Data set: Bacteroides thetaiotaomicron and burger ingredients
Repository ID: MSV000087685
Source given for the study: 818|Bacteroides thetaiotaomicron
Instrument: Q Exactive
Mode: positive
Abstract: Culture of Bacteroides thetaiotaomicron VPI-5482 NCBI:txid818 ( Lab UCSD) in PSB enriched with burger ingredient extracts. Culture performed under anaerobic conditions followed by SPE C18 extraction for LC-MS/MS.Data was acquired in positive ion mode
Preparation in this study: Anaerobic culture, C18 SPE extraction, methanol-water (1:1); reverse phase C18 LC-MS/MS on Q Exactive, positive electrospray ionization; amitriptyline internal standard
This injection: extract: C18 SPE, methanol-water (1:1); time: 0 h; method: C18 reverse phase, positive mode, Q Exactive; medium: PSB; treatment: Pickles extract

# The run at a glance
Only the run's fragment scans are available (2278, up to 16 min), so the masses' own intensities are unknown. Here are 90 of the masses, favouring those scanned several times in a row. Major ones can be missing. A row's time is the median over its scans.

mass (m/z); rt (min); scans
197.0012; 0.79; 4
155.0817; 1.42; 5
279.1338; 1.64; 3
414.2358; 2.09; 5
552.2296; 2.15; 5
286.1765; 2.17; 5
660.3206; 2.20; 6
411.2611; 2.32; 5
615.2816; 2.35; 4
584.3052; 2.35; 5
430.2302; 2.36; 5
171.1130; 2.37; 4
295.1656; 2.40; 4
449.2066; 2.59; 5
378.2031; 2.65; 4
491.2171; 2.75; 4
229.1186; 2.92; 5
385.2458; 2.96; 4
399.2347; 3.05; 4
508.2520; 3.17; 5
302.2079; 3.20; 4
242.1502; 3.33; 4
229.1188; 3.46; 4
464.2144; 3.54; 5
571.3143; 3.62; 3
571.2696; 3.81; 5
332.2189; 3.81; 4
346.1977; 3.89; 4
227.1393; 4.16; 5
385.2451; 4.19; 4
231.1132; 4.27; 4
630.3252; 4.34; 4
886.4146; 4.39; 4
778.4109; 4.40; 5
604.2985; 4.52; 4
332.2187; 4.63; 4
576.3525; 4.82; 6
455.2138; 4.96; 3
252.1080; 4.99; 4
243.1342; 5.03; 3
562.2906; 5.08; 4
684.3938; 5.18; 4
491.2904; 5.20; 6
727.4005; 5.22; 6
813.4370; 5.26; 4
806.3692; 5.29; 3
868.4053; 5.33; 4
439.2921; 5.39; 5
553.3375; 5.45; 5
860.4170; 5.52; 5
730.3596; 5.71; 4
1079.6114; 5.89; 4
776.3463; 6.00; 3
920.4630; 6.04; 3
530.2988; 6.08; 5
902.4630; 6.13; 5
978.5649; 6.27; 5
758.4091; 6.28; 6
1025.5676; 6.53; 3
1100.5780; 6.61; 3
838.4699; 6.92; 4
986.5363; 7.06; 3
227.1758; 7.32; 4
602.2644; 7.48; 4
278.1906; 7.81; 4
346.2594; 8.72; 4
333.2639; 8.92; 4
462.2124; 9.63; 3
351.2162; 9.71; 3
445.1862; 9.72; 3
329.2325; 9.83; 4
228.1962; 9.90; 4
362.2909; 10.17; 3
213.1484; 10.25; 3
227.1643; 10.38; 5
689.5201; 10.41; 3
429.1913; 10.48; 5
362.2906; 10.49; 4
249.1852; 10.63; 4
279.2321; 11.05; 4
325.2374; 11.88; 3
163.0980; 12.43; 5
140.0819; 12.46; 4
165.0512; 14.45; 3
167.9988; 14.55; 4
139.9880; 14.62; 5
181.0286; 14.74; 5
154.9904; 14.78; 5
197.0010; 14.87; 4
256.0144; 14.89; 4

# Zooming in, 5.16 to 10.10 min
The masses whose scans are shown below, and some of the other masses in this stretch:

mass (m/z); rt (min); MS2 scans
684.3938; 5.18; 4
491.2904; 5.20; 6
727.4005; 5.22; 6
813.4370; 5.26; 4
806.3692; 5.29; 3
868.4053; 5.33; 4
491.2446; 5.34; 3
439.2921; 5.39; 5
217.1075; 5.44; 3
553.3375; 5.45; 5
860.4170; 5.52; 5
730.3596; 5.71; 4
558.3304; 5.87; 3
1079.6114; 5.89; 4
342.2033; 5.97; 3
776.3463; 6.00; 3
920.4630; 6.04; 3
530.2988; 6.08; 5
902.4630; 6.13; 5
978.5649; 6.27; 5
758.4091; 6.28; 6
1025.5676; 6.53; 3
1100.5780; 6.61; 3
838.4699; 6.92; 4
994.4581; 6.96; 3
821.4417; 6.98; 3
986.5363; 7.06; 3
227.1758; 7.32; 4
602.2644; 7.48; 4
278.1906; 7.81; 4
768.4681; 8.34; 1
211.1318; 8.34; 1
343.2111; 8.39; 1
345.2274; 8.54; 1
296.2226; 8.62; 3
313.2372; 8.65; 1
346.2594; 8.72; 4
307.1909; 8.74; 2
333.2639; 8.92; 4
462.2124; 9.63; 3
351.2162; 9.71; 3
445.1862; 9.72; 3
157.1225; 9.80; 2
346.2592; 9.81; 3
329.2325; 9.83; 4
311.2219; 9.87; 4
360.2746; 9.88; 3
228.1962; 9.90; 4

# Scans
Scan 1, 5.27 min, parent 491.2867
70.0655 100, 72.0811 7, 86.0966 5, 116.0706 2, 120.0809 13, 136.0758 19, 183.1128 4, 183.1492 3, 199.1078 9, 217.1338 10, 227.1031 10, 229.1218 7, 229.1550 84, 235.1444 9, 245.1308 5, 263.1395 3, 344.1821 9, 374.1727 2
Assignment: C25H39N4O6+; most likely C25H38N4O6 as [M+H]+. No structure assigned. Estimated probability 0.89.
Structure candidates for C25H38N4O6 [M+H]+, most likely first: tyrosyl-l-valyl-l-prolyl-l-leucine, CC(C)CC(NC(=O)C1CCCN1C(=O)C(NC(=O)C(N)Cc1ccc(O)cc1)C(C)C)C(=O)O (0.18); CCC(C)C(NC(=O)C1CCCN1C(=O)C(NC(=O)C(N)Cc1ccc(O)cc1)C(C)C)C(=O)O (in silico) (0.03); something else (0.79)
Annotated peaks: m/z 70.0655 C4H8N+; m/z 72.0811 C4H10N+; m/z 86.0966 C5H12N+; m/z 120.0809 C8H10N+; m/z 136.0758 C8H10NO+; m/z 199.1078 C9H15N2O3+; m/z 217.1338 C13H17N2O+; m/z 227.1031 C10H15N2O4+; m/z 229.1218 C15H17O2+; m/z 229.1550 C11H21N2O3+; m/z 235.1444 C13H19N2O2+; m/z 344.1821 C15H26N3O6+

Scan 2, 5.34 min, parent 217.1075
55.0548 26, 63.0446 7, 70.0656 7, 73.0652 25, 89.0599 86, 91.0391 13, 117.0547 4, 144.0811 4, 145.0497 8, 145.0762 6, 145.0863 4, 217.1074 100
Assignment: Candidate ion formulas, none certain: C10H17O5+ 0.85. If right, neutral C10H16O5, [M+H]+. If C10H17O5+: fragments: 145.0863 C7H13O3+, 145.0497 C6H9O4+, 117.0547 C5H9O3+, 91.0391 C3H7O3+, 89.0599 C4H9O2+, 73.0652 C4H9O+, 63.0446 C2H7O2+, 55.0548 C4H7+. Neutral losses: C6H10O5 to 55.0548.

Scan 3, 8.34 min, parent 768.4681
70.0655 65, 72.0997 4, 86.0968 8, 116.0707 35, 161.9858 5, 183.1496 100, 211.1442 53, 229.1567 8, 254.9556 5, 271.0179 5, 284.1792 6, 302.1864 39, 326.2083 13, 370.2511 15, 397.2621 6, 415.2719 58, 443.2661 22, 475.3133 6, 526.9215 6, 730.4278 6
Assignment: Low-mass fragments fit 116.0707 C5H10NO2+, 86.0968 C5H12N+, 70.0655 C4H8N+. Often a marker: 70.0655 (proline immonium); isomers are possible.

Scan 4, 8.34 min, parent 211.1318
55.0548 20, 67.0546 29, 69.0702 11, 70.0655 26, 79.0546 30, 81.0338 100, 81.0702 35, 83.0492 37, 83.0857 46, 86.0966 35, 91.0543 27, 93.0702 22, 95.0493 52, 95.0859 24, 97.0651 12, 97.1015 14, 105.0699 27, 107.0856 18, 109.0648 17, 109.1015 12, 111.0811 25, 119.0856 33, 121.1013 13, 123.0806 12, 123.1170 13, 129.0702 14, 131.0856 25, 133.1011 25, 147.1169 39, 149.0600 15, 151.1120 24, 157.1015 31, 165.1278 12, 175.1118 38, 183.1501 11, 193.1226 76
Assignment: Neutral losses: 2 H2O to 175.1118. Low-mass fragments fit 165.1278 C11H17O+, 151.1120 C10H15O+, 147.1169 C11H15+, 133.1011 C10H13+, 123.1170 C9H15+, 123.0806 C8H11O+, 121.1013 C9H13+, 119.0856 C9H11+, 111.0811 C7H11O+, 109.1015 C8H13+, 109.0648 C7H9O+, 107.0856 C8H11+, 105.0699 C8H9+, 97.1015 C7H13+, 97.0651 C6H9O+, 95.0859 C7H11+, 95.0493 C6H7O+, 93.0702 C7H9+, 91.0543 C7H7+, 86.0966 C5H12N+, 83.0857 C6H11+, 83.0492 C5H7O+, 81.0702 C6H9+, 81.0338 C5H5O+, 79.0546 C6H7+, 69.0702 C5H9+, 67.0546 C5H7+, 55.0548 C4H7+. Often a marker: 91.0543 (benzyl or tropylium), 86.0966 (leucine or isoleucine immonium); isomers are possible.

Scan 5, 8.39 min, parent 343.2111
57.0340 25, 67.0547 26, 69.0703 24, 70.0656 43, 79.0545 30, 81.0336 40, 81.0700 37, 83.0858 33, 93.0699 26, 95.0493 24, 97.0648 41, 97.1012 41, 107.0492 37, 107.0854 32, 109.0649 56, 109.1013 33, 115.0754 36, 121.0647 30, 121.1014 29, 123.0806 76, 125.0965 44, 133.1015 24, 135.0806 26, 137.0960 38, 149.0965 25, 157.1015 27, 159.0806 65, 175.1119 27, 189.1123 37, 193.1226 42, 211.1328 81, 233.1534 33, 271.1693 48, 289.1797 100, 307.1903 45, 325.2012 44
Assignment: Neutral losses: H2O to 325.2012, 2 H2O to 307.1903, 3 H2O to 289.1797. Low-mass fragments fit 157.1015 C12H13+, 149.0965 C10H13O+, 137.0960 C9H13O+, 135.0806 C9H11O+, 133.1015 C10H13+, 125.0965 C8H13O+, 123.0806 C8H11O+, 121.1014 C9H13+, 121.0647 C8H9O+, 115.0754 C6H11O2+, 109.1013 C8H13+, 109.0649 C7H9O+, 107.0854 C8H11+, 107.0492 C7H7O+, 97.1012 C7H13+, 97.0648 C6H9O+, 95.0493 C6H7O+, 93.0699 C7H9+, 83.0858 C6H11+, 81.0700 C6H9+, 81.0336 C5H5O+, 79.0545 C6H7+, 70.0656 C4H8N+, 69.0703 C5H9+, 67.0547 C5H7+, 57.0340 C3H5O+. Often a marker: 70.0656 (proline immonium); isomers are possible.

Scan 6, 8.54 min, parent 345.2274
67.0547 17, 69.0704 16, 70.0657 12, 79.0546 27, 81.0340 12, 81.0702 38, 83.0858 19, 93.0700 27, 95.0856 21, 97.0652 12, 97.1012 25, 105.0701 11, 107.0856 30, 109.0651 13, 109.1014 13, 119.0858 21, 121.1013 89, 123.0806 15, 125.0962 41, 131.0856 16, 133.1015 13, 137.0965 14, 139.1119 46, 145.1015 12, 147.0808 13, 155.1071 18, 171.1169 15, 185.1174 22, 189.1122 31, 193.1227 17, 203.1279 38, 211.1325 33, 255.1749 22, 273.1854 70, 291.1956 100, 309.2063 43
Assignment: Neutral losses: 2 H2O to 309.2063, 3 H2O to 291.1956. Low-mass fragments fit 155.1071 C9H15O2+, 145.1015 C11H13+, 139.1119 C9H15O+, 137.0965 C9H13O+, 133.1015 C10H13+, 131.0856 C10H11+, 125.0962 C8H13O+, 123.0806 C8H11O+, 121.1013 C9H13+, 119.0858 C9H11+, 109.1014 C8H13+, 109.0651 C7H9O+, 107.0856 C8H11+, 105.0701 C8H9+, 97.1012 C7H13+, 97.0652 C6H9O+, 95.0856 C7H11+, 93.0700 C7H9+, 83.0858 C6H11+, 81.0702 C6H9+, 81.0340 C5H5O+, 79.0546 C6H7+, 70.0657 C4H8N+, 69.0704 C5H9+, 67.0547 C5H7+.

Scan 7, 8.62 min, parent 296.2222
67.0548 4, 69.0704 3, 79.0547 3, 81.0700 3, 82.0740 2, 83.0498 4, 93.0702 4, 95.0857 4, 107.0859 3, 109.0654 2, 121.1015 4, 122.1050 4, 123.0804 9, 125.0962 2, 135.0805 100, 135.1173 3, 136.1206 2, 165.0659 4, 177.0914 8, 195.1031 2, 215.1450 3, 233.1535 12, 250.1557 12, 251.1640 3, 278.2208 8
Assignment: C17H30NO3+; most likely C17H26O3 as [M+NH4]+. No structure assigned. Estimated probability 0.71.
Annotated peaks: m/z 83.0498 C5H7O+; m/z 93.0702 C7H9+; m/z 123.0804 C8H11O+; m/z 135.0805 C9H11O+; m/z 233.1535 C15H21O2+; m/z 250.1557 C15H22O3+•

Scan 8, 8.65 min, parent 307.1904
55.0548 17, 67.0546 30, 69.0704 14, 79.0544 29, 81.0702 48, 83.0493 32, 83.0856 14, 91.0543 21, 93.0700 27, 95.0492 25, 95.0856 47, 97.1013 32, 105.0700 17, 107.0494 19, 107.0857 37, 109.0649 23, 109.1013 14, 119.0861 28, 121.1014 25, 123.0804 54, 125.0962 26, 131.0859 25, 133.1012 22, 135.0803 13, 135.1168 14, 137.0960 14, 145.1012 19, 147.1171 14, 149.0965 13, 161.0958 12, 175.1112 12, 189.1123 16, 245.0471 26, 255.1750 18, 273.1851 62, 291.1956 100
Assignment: Ion formula C18H27O4+; adduct and structure open. Estimated probability 0.96.
Annotated peaks: m/z 55.0548 C4H7+; m/z 67.0546 C5H7+; m/z 69.0704 C5H9+; m/z 79.0544 C6H7+; m/z 81.0702 C6H9+; m/z 83.0493 C5H7O+; m/z 83.0856 C6H11+; m/z 91.0543 C7H7+; m/z 93.0700 C7H9+; m/z 95.0492 C6H7O+; m/z 95.0856 C7H11+; m/z 97.1013 C7H13+; m/z 105.0700 C8H9+; m/z 107.0494 C7H7O+; m/z 107.0857 C8H11+; m/z 109.0649 C7H9O+; m/z 109.1013 C8H13+; m/z 119.0861 C9H11+; m/z 121.1014 C9H13+; m/z 123.0804 C8H11O+; m/z 125.0962 C8H13O+; m/z 131.0859 C10H11+; m/z 133.1012 C10H13+; m/z 135.0803 C9H11O+; m/z 135.1168 C10H15+; m/z 137.0960 C9H13O+; m/z 145.1012 C11H13+; m/z 147.1171 C11H15+; m/z 149.0965 C10H13O+; m/z 161.0958 C11H13O+; m/z 175.1112 C12H15O+; m/z 189.1123 C9H17O4+

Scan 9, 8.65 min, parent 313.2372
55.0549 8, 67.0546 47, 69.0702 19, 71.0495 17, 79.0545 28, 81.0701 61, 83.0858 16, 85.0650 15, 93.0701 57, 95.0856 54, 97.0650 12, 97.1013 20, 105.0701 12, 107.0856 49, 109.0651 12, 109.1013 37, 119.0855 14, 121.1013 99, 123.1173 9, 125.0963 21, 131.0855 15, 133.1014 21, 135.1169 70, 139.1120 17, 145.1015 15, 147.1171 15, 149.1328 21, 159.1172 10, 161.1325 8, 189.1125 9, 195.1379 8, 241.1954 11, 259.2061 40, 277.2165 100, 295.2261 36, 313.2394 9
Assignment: Tentatively the lipid FA 18:1;O3 (C18H34O5, [M+H-H2O]+). Estimated probability 0.50.
Annotated peaks: m/z 55.0549 C4H7+; m/z 67.0546 C5H7+; m/z 69.0702 C5H9+; m/z 71.0495 C4H7O+; m/z 79.0545 C6H7+; m/z 81.0701 C6H9+; m/z 83.0858 C6H11+; m/z 85.0650 C5H9O+; m/z 93.0701 C7H9+; m/z 95.0856 C7H11+; m/z 97.0650 C6H9O+; m/z 97.1013 C7H13+; m/z 105.0701 C8H9+; m/z 107.0856 C8H11+; m/z 109.0651 C7H9O+; m/z 109.1013 C8H13+; m/z 119.0855 C9H11+; m/z 121.1013 C9H13+; m/z 123.1173 C9H15+; m/z 125.0963 C8H13O+; m/z 131.0855 C10H11+; m/z 133.1014 C10H13+; m/z 135.1169 C10H15+; m/z 139.1120 C9H15O+; m/z 145.1015 C11H13+; m/z 147.1171 C11H15+; m/z 149.1328 C11H17+; m/z 159.1172 C12H15+; m/z 161.1325 C12H17+; m/z 189.1125 C9H17O4+; m/z 195.1379 C12H19O2+; m/z 241.1954 C18H25+; m/z 259.2061 C18H27O+; m/z 277.2165 C18H29O2+; m/z 295.2261 C18H31O3+; m/z 313.2394 C18H33O4+ (precursor)

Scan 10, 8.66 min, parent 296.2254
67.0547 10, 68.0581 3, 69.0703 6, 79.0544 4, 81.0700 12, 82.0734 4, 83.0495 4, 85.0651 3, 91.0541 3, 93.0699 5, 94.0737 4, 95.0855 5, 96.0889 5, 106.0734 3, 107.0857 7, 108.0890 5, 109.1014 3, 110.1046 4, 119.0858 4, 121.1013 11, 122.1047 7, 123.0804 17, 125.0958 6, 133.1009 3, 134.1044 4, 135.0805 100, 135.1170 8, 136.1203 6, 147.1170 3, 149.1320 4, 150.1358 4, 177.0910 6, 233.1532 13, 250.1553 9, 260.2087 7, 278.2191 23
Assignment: Low-mass fragments fit 93.0699 C7H9+, 81.0700 C6H9+, 69.0703 C5H9+, 67.0547 C5H7+.

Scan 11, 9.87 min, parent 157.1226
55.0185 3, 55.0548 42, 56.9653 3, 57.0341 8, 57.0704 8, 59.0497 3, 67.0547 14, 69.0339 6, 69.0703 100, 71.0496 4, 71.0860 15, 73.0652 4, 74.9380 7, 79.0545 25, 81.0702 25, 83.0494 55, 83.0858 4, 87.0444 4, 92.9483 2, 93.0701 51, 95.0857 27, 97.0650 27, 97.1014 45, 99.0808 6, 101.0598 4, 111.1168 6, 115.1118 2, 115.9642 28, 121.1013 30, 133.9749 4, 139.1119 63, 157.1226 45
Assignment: Ion formula C9H17O2+; adduct and structure open. Estimated probability 1.00.
Annotated peaks: m/z 55.0548 C4H7+; m/z 57.0341 C3H5O+; m/z 57.0704 C4H9+; m/z 67.0547 C5H7+; m/z 69.0339 C4H5O+; m/z 69.0703 C5H9+; m/z 71.0860 C5H11+; m/z 79.0545 C6H7+; m/z 81.0702 C6H9+; m/z 83.0494 C5H7O+; m/z 83.0858 C6H11+; m/z 93.0701 C7H9+; m/z 95.0857 C7H11+; m/z 97.0650 C6H9O+; m/z 97.1014 C7H13+; m/z 99.0808 C6H11O+; m/z 111.1168 C8H15+; m/z 121.1013 C9H13+; m/z 139.1119 C9H15O+; m/z 157.1226 C9H17O2+ (precursor)

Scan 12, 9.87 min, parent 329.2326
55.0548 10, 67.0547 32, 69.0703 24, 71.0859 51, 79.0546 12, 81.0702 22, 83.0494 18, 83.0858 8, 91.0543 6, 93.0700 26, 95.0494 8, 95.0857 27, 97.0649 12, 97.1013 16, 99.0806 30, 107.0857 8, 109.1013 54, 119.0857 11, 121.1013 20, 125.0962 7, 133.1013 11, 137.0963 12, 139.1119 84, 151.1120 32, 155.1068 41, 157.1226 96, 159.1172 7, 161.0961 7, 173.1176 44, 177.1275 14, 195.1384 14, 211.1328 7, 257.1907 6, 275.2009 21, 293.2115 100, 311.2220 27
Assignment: Ion formula C18H33O5+; adduct and structure open. Estimated probability 1.00.
Annotated peaks: m/z 55.0548 C4H7+; m/z 67.0547 C5H7+; m/z 69.0703 C5H9+; m/z 71.0859 C5H11+; m/z 79.0546 C6H7+; m/z 81.0702 C6H9+; m/z 83.0494 C5H7O+; m/z 83.0858 C6H11+; m/z 91.0543 C7H7+; m/z 93.0700 C7H9+; m/z 95.0494 C6H7O+; m/z 95.0857 C7H11+; m/z 97.0649 C6H9O+; m/z 97.1013 C7H13+; m/z 99.0806 C6H11O+; m/z 107.0857 C8H11+; m/z 109.1013 C8H13+; m/z 119.0857 C9H11+; m/z 121.1013 C9H13+; m/z 125.0962 C8H13O+; m/z 133.1013 C10H13+; m/z 137.0963 C9H13O+; m/z 139.1119 C9H15O+; m/z 151.1120 C10H15O+; m/z 155.1068 C9H15O2+; m/z 157.1226 C9H17O2+; m/z 159.1172 C12H15+; m/z 161.0961 C11H13O+; m/z 173.1176 C9H17O3+; m/z 177.1275 C12H17O+; m/z 195.1384 C12H19O2+; m/z 211.1328 C12H19O3+; m/z 257.1907 C18H25O+; m/z 275.2009 C18H27O2+; m/z 293.2115 C18H29O3+; m/z 311.2220 C18H31O4+

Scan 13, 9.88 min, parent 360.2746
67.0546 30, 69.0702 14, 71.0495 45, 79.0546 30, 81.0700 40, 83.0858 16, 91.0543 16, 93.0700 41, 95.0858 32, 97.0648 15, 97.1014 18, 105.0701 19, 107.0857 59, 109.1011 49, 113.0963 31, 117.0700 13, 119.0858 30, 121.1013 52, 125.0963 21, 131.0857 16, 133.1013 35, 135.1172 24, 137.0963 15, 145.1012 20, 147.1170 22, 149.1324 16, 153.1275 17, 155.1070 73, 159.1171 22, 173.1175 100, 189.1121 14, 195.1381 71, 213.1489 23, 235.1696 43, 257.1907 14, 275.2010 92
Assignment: C19H38NO5+; most likely C19H34O5 as [M+NH4]+. No structure assigned. Estimated probability 0.95.
Annotated peaks: m/z 67.0546 C5H7+; m/z 69.0702 C5H9+; m/z 71.0495 C4H7O+; m/z 79.0546 C6H7+; m/z 81.0700 C6H9+; m/z 83.0858 C6H11+; m/z 91.0543 C7H7+; m/z 93.0700 C7H9+; m/z 95.0858 C7H11+; m/z 97.0648 C6H9O+; m/z 97.1014 C7H13+; m/z 105.0701 C8H9+; m/z 107.0857 C8H11+; m/z 109.1011 C8H13+; m/z 113.0963 C7H13O+; m/z 117.0700 C9H9+; m/z 119.0858 C9H11+; m/z 121.1013 C9H13+; m/z 125.0963 C8H13O+; m/z 131.0857 C10H11+; m/z 133.1013 C10H13+; m/z 135.1172 C10H15+; m/z 137.0963 C9H13O+; m/z 145.1012 C11H13+; m/z 147.1170 C11H15+; m/z 149.1324 C11H17+; m/z 153.1275 C10H17O+; m/z 155.1070 C9H15O2+; m/z 159.1171 C12H15+; m/z 173.1175 C9H17O3+; m/z 189.1121 C9H17O4+; m/z 195.1381 C12H19O2+; m/z 213.1489 C12H21O3+; m/z 257.1907 C18H25O+; m/z 275.2010 C18H27O2+

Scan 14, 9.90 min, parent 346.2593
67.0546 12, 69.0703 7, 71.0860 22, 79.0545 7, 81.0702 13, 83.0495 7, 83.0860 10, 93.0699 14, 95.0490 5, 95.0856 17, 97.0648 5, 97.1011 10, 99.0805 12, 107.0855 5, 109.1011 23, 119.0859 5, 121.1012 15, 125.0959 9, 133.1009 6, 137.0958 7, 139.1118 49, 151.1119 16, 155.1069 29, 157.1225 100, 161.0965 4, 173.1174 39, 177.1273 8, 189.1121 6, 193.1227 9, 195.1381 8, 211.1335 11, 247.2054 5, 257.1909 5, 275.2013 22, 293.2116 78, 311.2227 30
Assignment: C18H36NO5+; most likely C18H32O5 as [M+NH4]+. No structure assigned. Estimated probability 0.96.
Annotated peaks: m/z 67.0546 C5H7+; m/z 69.0703 C5H9+; m/z 71.0860 C5H11+; m/z 79.0545 C6H7+; m/z 81.0702 C6H9+; m/z 83.0495 C5H7O+; m/z 83.0860 C6H11+; m/z 93.0699 C7H9+; m/z 95.0490 C6H7O+; m/z 95.0856 C7H11+; m/z 97.0648 C6H9O+; m/z 97.1011 C7H13+; m/z 99.0805 C6H11O+; m/z 107.0855 C8H11+; m/z 109.1011 C8H13+; m/z 119.0859 C9H11+; m/z 121.1012 C9H13+; m/z 125.0959 C8H13O+; m/z 133.1009 C10H13+; m/z 137.0958 C9H13O+; m/z 139.1118 C9H15O+; m/z 151.1119 C10H15O+; m/z 155.1069 C9H15O2+; m/z 157.1225 C9H17O2+; m/z 161.0965 C11H13O+; m/z 173.1174 C9H17O3+; m/z 177.1273 C12H17O+; m/z 189.1121 C9H17O4+; m/z 247.2054 C17H27O+; m/z 257.1909 C18H25O+; m/z 275.2013 C18H27O2+; m/z 293.2116 C18H29O3+; m/z 311.2227 C18H31O4+

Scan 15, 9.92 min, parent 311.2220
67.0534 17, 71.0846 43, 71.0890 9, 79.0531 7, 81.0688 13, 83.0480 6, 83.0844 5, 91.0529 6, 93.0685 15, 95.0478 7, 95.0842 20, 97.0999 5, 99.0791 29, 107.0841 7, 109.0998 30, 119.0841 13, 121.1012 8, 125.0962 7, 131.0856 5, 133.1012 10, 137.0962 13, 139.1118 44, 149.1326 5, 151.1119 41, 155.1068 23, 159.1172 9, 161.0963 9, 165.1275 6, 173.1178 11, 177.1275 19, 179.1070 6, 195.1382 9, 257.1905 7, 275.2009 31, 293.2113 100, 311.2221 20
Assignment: Ion formula C18H31O4+; adduct and structure open. Estimated probability 1.00.
Annotated peaks: m/z 67.0534 C5H7+; m/z 71.0846 C5H11+; m/z 121.1012 C9H13+; m/z 125.0962 C8H13O+; m/z 131.0856 C10H11+; m/z 133.1012 C10H13+; m/z 137.0962 C9H13O+; m/z 139.1118 C9H15O+; m/z 149.1326 C11H17+; m/z 151.1119 C10H15O+; m/z 155.1068 C9H15O2+; m/z 159.1172 C12H15+; m/z 161.0963 C11H13O+; m/z 165.1275 C11H17O+; m/z 173.1178 C9H17O3+; m/z 177.1275 C12H17O+; m/z 179.1070 C11H15O2+; m/z 195.1382 C12H19O2+; m/z 257.1905 C18H25O+; m/z 275.2009 C18H27O2+; m/z 293.2113 C18H29O3+; m/z 311.2221 C18H31O4+ (precursor)

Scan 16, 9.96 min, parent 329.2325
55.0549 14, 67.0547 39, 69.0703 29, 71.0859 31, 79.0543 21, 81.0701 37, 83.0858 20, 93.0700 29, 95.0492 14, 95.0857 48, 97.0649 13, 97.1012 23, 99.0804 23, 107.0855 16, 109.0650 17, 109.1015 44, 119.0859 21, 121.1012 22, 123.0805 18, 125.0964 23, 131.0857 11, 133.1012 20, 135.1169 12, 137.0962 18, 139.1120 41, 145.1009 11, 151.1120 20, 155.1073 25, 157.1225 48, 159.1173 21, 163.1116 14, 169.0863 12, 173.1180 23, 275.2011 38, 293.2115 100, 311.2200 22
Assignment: Elutes with scan 14, and together they fit one molecule, C18H32O5, as [M+NH4]+ there and [M+H]+ here. So this ion is probably C18H33O5+.
Annotated peaks: m/z 55.0549 C4H7+; m/z 67.0547 C5H7+; m/z 69.0703 C5H9+; m/z 71.0859 C5H11+; m/z 79.0543 C6H7+; m/z 81.0701 C6H9+; m/z 83.0858 C6H11+; m/z 93.0700 C7H9+; m/z 95.0492 C6H7O+; m/z 95.0857 C7H11+; m/z 97.0649 C6H9O+; m/z 97.1012 C7H13+; m/z 99.0804 C6H11O+; m/z 107.0855 C8H11+; m/z 109.0650 C7H9O+; m/z 109.1015 C8H13+; m/z 119.0859 C9H11+; m/z 121.1012 C9H13+; m/z 123.0805 C8H11O+; m/z 125.0964 C8H13O+; m/z 131.0857 C10H11+; m/z 133.1012 C10H13+; m/z 135.1169 C10H15+; m/z 137.0962 C9H13O+; m/z 139.1120 C9H15O+; m/z 145.1009 C11H13+; m/z 151.1120 C10H15O+; m/z 155.1073 C9H15O2+; m/z 157.1225 C9H17O2+; m/z 159.1173 C12H15+; m/z 163.1116 C11H15O+; m/z 169.0863 C9H13O3+; m/z 173.1180 C9H17O3+; m/z 275.2011 C18H27O2+; m/z 293.2115 C18H29O3+

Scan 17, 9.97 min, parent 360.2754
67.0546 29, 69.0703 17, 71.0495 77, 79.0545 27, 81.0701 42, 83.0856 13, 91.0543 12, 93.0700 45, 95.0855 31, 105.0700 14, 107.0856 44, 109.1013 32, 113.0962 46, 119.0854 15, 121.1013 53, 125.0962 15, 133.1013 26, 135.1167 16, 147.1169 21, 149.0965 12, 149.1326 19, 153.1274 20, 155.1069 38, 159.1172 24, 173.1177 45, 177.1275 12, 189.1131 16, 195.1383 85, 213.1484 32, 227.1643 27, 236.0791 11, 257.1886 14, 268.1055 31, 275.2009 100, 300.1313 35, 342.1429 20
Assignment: C19H38NO5+; most likely C19H34O5 as [M+NH4]+. No structure assigned. Estimated probability 0.92. Class: Fatty Acyls.
Annotated peaks: m/z 67.0546 C5H7+; m/z 69.0703 C5H9+; m/z 71.0495 C4H7O+; m/z 79.0545 C6H7+; m/z 81.0701 C6H9+; m/z 83.0856 C6H11+; m/z 91.0543 C7H7+; m/z 93.0700 C7H9+; m/z 95.0855 C7H11+; m/z 105.0700 C8H9+; m/z 107.0856 C8H11+; m/z 109.1013 C8H13+; m/z 113.0962 C7H13O+; m/z 119.0854 C9H11+; m/z 121.1013 C9H13+; m/z 125.0962 C8H13O+; m/z 133.1013 C10H13+; m/z 135.1167 C10H15+; m/z 147.1169 C11H15+; m/z 149.0965 C10H13O+; m/z 149.1326 C11H17+; m/z 153.1274 C10H17O+; m/z 155.1069 C9H15O2+; m/z 159.1172 C12H15+; m/z 173.1177 C9H17O3+; m/z 177.1275 C12H17O+; m/z 189.1131 C9H17O4+; m/z 195.1383 C12H19O2+; m/z 213.1484 C12H21O3+; m/z 227.1643 C13H23O3+; m/z 275.2009 C18H27O2+

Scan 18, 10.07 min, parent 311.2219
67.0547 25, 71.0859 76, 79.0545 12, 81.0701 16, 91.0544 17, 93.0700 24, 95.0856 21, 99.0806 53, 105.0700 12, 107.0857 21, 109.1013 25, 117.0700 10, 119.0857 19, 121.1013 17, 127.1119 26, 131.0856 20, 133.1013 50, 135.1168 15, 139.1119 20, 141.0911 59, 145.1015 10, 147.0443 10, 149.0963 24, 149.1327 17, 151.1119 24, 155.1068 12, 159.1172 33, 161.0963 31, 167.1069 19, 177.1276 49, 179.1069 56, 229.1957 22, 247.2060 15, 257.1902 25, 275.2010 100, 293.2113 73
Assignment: Ion formula C18H31O4+; adduct and structure open. Estimated probability 1.00.
Annotated peaks: m/z 67.0547 C5H7+; m/z 71.0859 C5H11+; m/z 79.0545 C6H7+; m/z 81.0701 C6H9+; m/z 91.0544 C7H7+; m/z 93.0700 C7H9+; m/z 95.0856 C7H11+; m/z 99.0806 C6H11O+; m/z 105.0700 C8H9+; m/z 107.0857 C8H11+; m/z 109.1013 C8H13+; m/z 117.0700 C9H9+; m/z 119.0857 C9H11+; m/z 121.1013 C9H13+; m/z 127.1119 C8H15O+; m/z 131.0856 C10H11+; m/z 133.1013 C10H13+; m/z 135.1168 C10H15+; m/z 139.1119 C9H15O+; m/z 141.0911 C8H13O2+; m/z 145.1015 C11H13+; m/z 147.0443 C9H7O2+; m/z 149.0963 C10H13O+; m/z 149.1327 C11H17+; m/z 151.1119 C10H15O+; m/z 155.1068 C9H15O2+; m/z 159.1172 C12H15+; m/z 161.0963 C11H13O+; m/z 167.1069 C10H15O2+; m/z 177.1276 C12H17O+; m/z 179.1069 C11H15O2+; m/z 229.1957 C17H25+; m/z 247.2060 C17H27O+; m/z 257.1902 C18H25O+; m/z 275.2010 C18H27O2+; m/z 293.2113 C18H29O3+

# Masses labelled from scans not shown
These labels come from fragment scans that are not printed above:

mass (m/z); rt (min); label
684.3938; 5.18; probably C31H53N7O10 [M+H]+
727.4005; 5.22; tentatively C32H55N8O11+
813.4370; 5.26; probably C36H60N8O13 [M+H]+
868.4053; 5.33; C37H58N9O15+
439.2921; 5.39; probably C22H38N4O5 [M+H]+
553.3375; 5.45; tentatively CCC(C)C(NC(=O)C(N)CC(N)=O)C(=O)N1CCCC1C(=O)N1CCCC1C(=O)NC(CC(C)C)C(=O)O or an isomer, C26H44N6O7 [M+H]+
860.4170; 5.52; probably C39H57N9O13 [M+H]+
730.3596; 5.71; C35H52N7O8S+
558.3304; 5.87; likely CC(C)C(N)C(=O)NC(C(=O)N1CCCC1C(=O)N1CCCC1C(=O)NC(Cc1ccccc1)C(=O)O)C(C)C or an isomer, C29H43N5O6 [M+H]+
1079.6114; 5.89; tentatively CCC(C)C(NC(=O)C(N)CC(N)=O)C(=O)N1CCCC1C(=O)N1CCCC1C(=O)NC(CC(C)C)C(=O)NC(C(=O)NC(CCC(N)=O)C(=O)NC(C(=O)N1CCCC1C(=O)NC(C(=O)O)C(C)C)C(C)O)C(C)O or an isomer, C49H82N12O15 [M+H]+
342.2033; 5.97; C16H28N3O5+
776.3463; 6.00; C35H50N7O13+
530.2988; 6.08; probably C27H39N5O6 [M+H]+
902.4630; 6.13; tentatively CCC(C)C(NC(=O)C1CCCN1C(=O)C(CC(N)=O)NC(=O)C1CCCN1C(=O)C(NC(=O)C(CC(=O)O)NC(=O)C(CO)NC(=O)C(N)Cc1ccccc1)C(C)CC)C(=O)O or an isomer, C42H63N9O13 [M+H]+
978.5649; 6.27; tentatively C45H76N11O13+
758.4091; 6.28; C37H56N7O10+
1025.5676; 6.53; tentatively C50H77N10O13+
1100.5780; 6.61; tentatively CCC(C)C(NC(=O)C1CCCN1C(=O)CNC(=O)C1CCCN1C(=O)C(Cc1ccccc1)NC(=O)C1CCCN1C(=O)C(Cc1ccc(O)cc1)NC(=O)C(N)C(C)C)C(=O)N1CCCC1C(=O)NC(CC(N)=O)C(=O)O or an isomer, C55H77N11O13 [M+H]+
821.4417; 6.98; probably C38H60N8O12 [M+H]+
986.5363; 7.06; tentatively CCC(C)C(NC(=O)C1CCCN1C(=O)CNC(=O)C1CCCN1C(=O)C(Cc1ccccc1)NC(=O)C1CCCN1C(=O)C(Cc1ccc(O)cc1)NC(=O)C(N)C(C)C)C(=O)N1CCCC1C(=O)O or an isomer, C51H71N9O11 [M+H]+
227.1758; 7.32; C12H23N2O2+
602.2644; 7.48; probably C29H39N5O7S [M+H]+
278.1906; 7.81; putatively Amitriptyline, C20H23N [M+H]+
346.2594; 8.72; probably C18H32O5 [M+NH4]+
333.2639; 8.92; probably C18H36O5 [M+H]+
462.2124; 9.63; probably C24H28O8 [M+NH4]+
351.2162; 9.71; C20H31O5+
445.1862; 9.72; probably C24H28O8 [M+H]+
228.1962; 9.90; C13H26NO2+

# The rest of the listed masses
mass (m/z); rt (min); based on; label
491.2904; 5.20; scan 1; probably C25H38N4O6 [M+H]+
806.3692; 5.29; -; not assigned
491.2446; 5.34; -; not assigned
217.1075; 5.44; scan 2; not assigned
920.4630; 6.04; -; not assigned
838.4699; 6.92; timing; probably [M+NH4]+ of the molecule that gives 821.4417 (C38H60N8O12)
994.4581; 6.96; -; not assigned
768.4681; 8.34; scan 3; not assigned
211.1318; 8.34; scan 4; not assigned
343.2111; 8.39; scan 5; not assigned
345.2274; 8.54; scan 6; not assigned
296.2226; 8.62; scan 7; probably C17H26O3 [M+NH4]+
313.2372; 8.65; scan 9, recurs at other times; tentatively FA 18:1;O3, C18H34O5 [M+H-H2O]+ (perhaps background, or a peak's tail)
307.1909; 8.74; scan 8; C18H27O4+
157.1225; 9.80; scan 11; C9H17O2+
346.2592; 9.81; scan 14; probably C18H32O5 [M+NH4]+
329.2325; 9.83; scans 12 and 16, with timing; probably [M+H]+ of the molecule that gives 346.2592 (C18H32O5)
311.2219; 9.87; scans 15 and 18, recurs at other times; C18H31O4+ (perhaps background, or a peak's tail)
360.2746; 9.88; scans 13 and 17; probably C19H34O5 [M+NH4]+

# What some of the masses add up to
- At 6.98 min, 2 masses probably come from one molecule, C38H60N8O12: 821.4417 [M+H]+ and 838.4699 [M+NH4]+.
- At 9.81 min, 2 masses probably come from one molecule, C18H32O5: 346.2592 [M+NH4]+ and 329.2325 [M+H]+.